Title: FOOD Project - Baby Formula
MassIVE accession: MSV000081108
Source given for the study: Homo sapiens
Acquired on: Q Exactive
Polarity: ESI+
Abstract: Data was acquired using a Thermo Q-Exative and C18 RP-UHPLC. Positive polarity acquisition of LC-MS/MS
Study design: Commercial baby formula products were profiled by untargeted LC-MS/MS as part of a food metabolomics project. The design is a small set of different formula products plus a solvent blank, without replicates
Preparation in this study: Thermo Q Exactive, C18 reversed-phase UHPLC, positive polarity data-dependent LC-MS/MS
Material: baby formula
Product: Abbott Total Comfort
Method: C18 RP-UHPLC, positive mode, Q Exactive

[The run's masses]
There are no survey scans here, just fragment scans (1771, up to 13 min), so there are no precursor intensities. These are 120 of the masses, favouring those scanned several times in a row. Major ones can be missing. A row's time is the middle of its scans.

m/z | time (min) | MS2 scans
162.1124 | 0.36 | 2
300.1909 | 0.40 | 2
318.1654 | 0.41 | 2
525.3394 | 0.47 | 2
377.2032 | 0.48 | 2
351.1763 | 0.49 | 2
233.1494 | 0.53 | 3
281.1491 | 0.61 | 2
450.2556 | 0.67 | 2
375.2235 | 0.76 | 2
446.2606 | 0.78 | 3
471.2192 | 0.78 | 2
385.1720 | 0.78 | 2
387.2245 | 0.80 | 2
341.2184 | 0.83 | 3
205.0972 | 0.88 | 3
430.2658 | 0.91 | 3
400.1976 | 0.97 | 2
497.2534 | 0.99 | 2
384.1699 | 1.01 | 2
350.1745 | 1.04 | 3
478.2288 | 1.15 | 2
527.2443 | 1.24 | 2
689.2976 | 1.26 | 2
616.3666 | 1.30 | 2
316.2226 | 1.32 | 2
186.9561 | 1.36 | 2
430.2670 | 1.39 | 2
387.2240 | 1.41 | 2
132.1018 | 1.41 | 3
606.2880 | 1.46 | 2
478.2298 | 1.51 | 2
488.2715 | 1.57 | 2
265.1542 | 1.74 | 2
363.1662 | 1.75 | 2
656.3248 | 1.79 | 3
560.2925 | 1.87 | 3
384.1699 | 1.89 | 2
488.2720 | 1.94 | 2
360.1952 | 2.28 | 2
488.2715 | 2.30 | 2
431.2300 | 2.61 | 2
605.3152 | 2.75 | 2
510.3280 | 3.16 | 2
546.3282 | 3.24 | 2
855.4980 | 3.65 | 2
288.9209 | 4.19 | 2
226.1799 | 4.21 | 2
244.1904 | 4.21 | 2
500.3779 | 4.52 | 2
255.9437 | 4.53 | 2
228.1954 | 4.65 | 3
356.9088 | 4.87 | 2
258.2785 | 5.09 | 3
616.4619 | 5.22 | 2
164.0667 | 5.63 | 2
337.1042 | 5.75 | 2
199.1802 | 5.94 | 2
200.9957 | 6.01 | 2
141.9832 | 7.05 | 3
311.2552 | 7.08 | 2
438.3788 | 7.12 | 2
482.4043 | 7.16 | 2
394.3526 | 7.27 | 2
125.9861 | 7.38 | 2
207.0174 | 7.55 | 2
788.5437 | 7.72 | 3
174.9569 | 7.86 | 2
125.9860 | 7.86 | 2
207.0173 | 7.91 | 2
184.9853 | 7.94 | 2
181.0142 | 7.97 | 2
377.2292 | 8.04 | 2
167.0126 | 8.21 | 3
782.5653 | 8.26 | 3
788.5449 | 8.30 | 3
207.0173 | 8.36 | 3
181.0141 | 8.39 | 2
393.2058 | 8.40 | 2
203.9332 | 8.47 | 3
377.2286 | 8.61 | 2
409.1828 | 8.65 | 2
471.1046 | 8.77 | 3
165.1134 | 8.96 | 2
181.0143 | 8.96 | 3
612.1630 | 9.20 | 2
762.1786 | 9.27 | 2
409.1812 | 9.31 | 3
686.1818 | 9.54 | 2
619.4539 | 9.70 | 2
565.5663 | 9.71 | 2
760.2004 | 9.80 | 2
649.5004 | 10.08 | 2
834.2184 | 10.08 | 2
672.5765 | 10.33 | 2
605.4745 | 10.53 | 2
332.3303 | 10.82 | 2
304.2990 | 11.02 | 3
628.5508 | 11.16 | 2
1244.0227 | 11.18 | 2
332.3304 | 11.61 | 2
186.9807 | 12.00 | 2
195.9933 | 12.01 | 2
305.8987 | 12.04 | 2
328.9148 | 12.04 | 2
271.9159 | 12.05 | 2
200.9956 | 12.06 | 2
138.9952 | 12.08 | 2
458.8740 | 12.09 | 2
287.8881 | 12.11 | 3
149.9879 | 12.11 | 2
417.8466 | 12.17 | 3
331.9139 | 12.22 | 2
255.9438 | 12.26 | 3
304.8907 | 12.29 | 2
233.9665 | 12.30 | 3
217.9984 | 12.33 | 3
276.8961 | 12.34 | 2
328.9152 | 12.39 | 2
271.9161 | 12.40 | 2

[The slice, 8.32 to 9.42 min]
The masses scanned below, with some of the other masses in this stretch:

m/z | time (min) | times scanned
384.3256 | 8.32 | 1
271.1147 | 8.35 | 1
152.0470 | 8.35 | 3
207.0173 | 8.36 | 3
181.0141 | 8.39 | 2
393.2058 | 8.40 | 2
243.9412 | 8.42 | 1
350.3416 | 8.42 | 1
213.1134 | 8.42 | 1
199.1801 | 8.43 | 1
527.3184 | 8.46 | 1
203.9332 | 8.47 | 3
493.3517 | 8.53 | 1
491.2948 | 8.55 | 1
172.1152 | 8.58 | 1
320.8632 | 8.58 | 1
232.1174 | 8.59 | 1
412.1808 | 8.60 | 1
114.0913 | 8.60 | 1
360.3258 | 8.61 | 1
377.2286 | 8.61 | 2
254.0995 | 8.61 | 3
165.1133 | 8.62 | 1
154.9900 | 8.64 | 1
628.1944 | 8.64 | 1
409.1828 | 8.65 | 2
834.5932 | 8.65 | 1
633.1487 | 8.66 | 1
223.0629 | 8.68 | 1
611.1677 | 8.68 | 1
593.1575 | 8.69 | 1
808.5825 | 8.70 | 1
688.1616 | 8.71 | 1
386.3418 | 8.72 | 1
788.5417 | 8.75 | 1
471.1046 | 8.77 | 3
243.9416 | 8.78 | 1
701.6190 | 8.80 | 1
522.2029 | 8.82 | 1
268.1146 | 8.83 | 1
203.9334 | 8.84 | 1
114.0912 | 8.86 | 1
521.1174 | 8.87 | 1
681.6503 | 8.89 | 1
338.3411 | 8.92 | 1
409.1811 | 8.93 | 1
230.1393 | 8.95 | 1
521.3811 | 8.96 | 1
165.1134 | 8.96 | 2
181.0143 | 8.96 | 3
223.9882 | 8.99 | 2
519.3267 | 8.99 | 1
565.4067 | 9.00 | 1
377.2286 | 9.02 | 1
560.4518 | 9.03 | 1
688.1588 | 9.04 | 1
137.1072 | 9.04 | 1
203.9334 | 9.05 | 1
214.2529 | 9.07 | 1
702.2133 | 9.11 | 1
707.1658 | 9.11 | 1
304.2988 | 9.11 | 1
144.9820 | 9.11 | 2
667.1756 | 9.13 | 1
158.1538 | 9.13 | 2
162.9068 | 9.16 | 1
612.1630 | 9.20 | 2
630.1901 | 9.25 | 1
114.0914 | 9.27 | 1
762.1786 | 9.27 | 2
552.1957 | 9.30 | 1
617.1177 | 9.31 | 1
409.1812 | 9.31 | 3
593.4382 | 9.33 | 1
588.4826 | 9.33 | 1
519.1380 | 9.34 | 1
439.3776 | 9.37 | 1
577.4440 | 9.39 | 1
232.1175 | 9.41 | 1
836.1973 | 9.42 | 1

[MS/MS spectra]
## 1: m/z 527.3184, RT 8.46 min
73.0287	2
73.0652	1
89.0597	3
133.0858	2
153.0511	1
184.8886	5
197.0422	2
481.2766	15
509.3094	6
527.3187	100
Likely formula C26H48O9 ([M+Na]+, ion C26H48NaO9+). This scan alone may not settle the call.

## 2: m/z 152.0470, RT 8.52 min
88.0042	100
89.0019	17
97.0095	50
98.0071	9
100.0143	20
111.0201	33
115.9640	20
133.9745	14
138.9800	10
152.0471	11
Composition C6H11KNO+; not identified further. Another ion of the same compound would help confirm this. Some main peaks are unassigned, so the spectrum may be mixed.

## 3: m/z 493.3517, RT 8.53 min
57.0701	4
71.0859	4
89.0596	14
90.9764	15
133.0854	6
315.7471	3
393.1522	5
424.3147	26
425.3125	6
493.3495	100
Ion formula probably C27H50NaO6+.

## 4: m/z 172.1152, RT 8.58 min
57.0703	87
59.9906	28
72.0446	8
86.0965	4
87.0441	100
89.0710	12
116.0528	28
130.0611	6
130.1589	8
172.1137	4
Likely formula C9H17NS ([M+H]+, ion C9H18NS+).
Candidates for C9H17NS [M+H]+, with the chance of each:
- 14% CC(C)CCCCCN=C=S (in silico)
- 6% 1-isothiocyanatooctane, CCCCCCCCN=C=S
- 3% 1-isothiocyanato-2,4,4-trimethylpentane, CC(CN=C=S)CC(C)(C)C
- 77% other

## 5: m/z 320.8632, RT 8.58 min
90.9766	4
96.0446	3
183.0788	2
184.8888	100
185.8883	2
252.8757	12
Likely inorganic or metal-containing ion.

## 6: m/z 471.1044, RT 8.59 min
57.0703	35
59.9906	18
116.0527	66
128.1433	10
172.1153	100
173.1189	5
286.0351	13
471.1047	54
Reads as aluminium adduct ion (AlC17H25O12Na+).

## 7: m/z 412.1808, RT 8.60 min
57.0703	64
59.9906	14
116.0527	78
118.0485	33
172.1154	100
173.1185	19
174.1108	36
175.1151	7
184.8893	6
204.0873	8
By mass alone: 57.0703 C4H9+.

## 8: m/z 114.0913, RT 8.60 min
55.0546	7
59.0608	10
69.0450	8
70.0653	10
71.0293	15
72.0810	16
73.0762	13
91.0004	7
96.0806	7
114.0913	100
Fragment formulas: 96.0806 C6H10N+, 72.0810 C4H10N+, 70.0653 C4H8N+, 55.0546 C4H7+. Likely formula C6H11NO ([M+H]+, ion C6H12NO+).

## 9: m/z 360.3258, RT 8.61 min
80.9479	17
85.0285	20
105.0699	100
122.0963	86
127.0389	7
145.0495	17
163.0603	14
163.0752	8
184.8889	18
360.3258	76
Fragments: 122.0963 C8H12N+, 105.0699 C8H9+. [M+H]+ of C24H41NO; a weak lead is C16 0 N-Acyl 2-phenylethylamine, CCCCCCCCCCCCCCCC(=O)NCCc1ccccc1 or something close to it.

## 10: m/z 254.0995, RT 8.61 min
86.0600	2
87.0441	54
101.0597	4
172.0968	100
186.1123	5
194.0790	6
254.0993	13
Fragment formulas: 194.0790 C8H13NNaO3+, 172.0968 C8H14NO3+, 87.0441 C4H7O2+. Tentatively 2-[acetyl(2-acetyloxyethyl)amino]ethyl acetate, CC(=O)OCCN(CCOC(C)=O)C(C)=O (C10H17NO5, [M+Na]+). Class: Carboxylic acids and derivatives.
Candidates for C10H17NO5 [M+Na]+, with the chance of each:
- 65% 2-[acetyl(2-acetyloxyethyl)amino]ethyl acetate, CC(=O)OCCN(CCOC(C)=O)C(C)=O
- 35% other

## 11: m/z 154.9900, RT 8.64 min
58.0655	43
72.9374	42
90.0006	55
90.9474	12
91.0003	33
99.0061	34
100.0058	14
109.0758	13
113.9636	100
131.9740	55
Reads as iron adduct ion (FeC4H7N2O+).

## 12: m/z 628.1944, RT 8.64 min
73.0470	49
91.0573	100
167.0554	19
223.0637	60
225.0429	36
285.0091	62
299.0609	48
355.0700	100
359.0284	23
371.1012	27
Likely siloxane background ion.

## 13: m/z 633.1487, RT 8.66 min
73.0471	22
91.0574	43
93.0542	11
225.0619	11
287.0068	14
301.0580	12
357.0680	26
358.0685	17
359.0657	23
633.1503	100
By mass alone: 93.0542 C3H9O3+.

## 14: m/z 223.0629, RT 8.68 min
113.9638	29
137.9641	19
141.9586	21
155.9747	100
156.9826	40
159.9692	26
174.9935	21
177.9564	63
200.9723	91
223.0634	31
Likely inorganic or metal-containing ion.

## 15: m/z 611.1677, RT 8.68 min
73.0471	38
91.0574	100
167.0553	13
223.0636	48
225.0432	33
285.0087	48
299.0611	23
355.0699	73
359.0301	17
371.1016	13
Likely siloxane background ion.

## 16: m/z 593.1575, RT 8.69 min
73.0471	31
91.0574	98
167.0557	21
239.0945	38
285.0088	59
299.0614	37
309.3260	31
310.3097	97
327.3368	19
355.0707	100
Likely siloxane background ion.

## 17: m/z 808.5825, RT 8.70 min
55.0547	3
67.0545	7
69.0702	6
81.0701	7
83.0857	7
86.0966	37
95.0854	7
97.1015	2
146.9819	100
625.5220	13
Peaks explained: 146.9819 C2H5NaO4P+, 86.0966 C5H12N+, 83.0857 C6H11+. Likely formula C44H84NO8P ([M+Na]+, ion C44H84NNaO8P+). Class: Glycerophospholipids.

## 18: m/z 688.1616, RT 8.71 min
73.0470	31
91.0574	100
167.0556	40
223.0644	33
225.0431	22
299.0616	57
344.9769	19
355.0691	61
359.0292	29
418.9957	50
Likely siloxane background ion.

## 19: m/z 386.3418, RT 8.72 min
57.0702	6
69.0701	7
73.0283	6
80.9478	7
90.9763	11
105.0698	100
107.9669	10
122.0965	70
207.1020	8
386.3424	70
Fragment formulas: 122.0965 C8H12N+, 105.0698 C8H9+, 69.0701 C5H9+, 57.0702 C4H9+. Tentatively the lipid FA 18:1 amide of phenethylamine (C26H43NO, [M+H]+).

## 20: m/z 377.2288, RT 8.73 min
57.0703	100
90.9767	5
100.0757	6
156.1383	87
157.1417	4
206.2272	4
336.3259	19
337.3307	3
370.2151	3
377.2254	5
Tentative formulas, best first: C17H33N2O7+, score 0.14. By mass alone: 156.1383 C9H18NO+, 100.0757 C5H10NO+, 57.0703 C4H9+.

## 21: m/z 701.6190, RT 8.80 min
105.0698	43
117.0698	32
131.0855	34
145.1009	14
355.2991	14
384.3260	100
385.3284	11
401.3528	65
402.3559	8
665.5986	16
Assigned ions: 401.3528 C26H45N2O+, 384.3260 C26H42NO+. [M+H]+ of C44H80N2O4; a weak lead is CCCCCCC(O)CCCCCCCCCCC(=O)NCc1cccc(CNC(=O)CCCCCCCCCCC(O)CCCCCC)c1 or something close to it. Class: Fatty Acyls.

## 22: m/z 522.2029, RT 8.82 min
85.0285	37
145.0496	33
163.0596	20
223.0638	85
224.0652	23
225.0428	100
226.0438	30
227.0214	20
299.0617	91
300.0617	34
Likely siloxane background ion.

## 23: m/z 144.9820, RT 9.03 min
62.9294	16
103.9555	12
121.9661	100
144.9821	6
Likely inorganic or metal-containing ion.

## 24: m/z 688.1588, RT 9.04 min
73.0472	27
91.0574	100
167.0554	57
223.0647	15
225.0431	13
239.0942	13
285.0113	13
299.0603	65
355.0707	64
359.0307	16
Likely siloxane background ion.

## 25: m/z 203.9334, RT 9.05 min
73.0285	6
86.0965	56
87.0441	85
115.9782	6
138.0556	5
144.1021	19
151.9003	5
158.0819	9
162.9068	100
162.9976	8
Unknown.

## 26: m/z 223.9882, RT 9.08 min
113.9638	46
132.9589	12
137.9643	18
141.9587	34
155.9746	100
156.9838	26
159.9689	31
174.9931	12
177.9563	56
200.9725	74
Likely inorganic or metal-containing ion.

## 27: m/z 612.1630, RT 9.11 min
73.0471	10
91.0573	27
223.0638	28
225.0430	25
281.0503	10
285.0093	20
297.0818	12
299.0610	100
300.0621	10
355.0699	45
Likely siloxane background ion.

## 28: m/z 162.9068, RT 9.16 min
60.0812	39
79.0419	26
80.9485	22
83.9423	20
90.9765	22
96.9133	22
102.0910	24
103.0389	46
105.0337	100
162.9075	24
Likely inorganic or metal-containing ion. This scan alone may not settle the call.

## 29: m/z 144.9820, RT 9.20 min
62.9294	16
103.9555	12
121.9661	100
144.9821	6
Likely inorganic or metal-containing ion.

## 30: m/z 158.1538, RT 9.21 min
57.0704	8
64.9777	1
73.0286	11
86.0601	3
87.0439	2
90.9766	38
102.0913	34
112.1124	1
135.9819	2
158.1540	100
Ion formula probably C9H20NO+.

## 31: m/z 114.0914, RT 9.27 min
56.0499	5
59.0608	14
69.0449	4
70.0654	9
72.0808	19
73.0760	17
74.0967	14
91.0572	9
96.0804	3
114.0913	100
Fragments: 96.0804 C6H10N+, 72.0808 C4H10N+, 70.0654 C4H8N+, 56.0499 C3H6N+. Likely formula C6H11NO ([M+H]+, ion C6H12NO+).

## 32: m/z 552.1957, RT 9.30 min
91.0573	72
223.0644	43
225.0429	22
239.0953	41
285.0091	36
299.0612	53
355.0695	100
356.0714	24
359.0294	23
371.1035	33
Likely siloxane background ion.

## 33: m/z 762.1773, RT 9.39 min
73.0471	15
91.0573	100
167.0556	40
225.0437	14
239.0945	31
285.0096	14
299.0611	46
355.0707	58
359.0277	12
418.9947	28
Likely siloxane background ion.

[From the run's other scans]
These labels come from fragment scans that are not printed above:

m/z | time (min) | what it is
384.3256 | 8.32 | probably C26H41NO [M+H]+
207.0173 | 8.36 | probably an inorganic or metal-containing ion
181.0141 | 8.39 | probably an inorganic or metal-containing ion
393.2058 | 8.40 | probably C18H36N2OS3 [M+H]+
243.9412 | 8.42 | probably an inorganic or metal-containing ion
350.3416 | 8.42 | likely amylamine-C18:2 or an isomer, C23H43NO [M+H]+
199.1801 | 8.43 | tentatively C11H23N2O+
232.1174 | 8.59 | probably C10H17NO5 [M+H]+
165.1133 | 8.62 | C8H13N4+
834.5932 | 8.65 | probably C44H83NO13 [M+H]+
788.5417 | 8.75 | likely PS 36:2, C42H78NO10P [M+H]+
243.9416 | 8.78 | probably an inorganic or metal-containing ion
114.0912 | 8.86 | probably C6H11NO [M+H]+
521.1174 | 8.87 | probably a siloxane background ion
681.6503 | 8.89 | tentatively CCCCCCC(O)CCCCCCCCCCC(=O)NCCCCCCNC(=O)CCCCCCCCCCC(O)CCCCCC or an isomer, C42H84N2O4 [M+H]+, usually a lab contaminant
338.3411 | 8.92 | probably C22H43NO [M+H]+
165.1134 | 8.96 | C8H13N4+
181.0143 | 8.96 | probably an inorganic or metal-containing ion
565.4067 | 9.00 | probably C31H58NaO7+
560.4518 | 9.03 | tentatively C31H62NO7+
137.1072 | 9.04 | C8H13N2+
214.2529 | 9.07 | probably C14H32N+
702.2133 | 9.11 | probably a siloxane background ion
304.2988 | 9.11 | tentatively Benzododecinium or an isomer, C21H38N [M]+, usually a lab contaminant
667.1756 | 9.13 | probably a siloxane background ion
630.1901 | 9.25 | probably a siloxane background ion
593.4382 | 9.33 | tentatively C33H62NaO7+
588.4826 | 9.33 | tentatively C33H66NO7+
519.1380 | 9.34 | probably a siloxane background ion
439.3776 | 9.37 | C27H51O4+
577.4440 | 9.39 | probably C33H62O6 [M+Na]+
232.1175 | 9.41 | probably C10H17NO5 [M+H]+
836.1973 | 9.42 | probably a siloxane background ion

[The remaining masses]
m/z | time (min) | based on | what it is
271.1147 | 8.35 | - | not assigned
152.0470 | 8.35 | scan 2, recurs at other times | probably C6H11KNO+ (the spectrum may be mixed) (perhaps background, or a peak's tail)
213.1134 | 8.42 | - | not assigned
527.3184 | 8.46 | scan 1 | probably C26H48O9 [M+Na]+
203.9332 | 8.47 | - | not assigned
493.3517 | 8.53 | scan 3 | tentatively C27H50NaO6+
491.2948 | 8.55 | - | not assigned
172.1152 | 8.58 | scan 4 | probably C9H17NS [M+H]+
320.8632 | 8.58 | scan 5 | probably an inorganic or metal-containing ion
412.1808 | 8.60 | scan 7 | not assigned
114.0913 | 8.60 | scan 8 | probably C6H11NO [M+H]+
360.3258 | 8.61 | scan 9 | tentatively C16 0 N-Acyl 2-phenylethylamine or an isomer, C24H41NO [M+H]+
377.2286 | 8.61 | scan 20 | not assigned
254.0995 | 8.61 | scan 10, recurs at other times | tentatively 2-[acetyl(2-acetyloxyethyl)amino]ethyl acetate, C10H17NO5 [M+Na]+, usually a lab contaminant (perhaps background, or a peak's tail)
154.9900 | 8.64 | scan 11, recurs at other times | probably an iron adduct ion (perhaps background, or a peak's tail)
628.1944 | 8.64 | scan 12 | probably a siloxane background ion
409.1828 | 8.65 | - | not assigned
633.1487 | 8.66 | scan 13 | not assigned
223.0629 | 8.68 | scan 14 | probably an inorganic or metal-containing ion
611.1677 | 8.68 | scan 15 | probably a siloxane background ion
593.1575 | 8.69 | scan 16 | probably a siloxane background ion
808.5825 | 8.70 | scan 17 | probably C44H84NO8P [M+Na]+
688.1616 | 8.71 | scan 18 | probably a siloxane background ion
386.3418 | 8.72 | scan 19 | tentatively FA 18:1 amide of phenethylamine, C26H43NO [M+H]+
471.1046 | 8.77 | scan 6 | probably an aluminium adduct ion
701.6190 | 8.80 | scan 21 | tentatively CCCCCCC(O)CCCCCCCCCCC(=O)NCc1cccc(CNC(=O)CCCCCCCCCCC(O)CCCCCC)c1 or an isomer, C44H80N2O4 [M+H]+, usually a lab contaminant
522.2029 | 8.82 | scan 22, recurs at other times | probably a siloxane background ion (perhaps background, or a peak's tail)
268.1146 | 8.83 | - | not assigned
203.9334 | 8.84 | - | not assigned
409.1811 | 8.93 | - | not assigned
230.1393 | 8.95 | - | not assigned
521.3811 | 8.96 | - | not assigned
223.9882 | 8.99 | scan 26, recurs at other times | probably an inorganic or metal-containing ion (perhaps background, or a peak's tail)
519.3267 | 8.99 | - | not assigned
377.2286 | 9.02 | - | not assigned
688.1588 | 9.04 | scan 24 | probably a siloxane background ion
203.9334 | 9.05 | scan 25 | not assigned
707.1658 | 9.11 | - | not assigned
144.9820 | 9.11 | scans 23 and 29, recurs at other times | probably an inorganic or metal-containing ion (perhaps background, or a peak's tail)
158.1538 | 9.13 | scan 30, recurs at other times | tentatively C9H20NO+ (perhaps background, or a peak's tail)
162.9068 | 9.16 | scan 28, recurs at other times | probably an inorganic or metal-containing ion (perhaps background, or a peak's tail)
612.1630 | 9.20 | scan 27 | probably a siloxane background ion
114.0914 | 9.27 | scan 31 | probably C6H11NO [M+H]+
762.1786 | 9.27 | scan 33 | probably a siloxane background ion
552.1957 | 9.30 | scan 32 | probably a siloxane background ion
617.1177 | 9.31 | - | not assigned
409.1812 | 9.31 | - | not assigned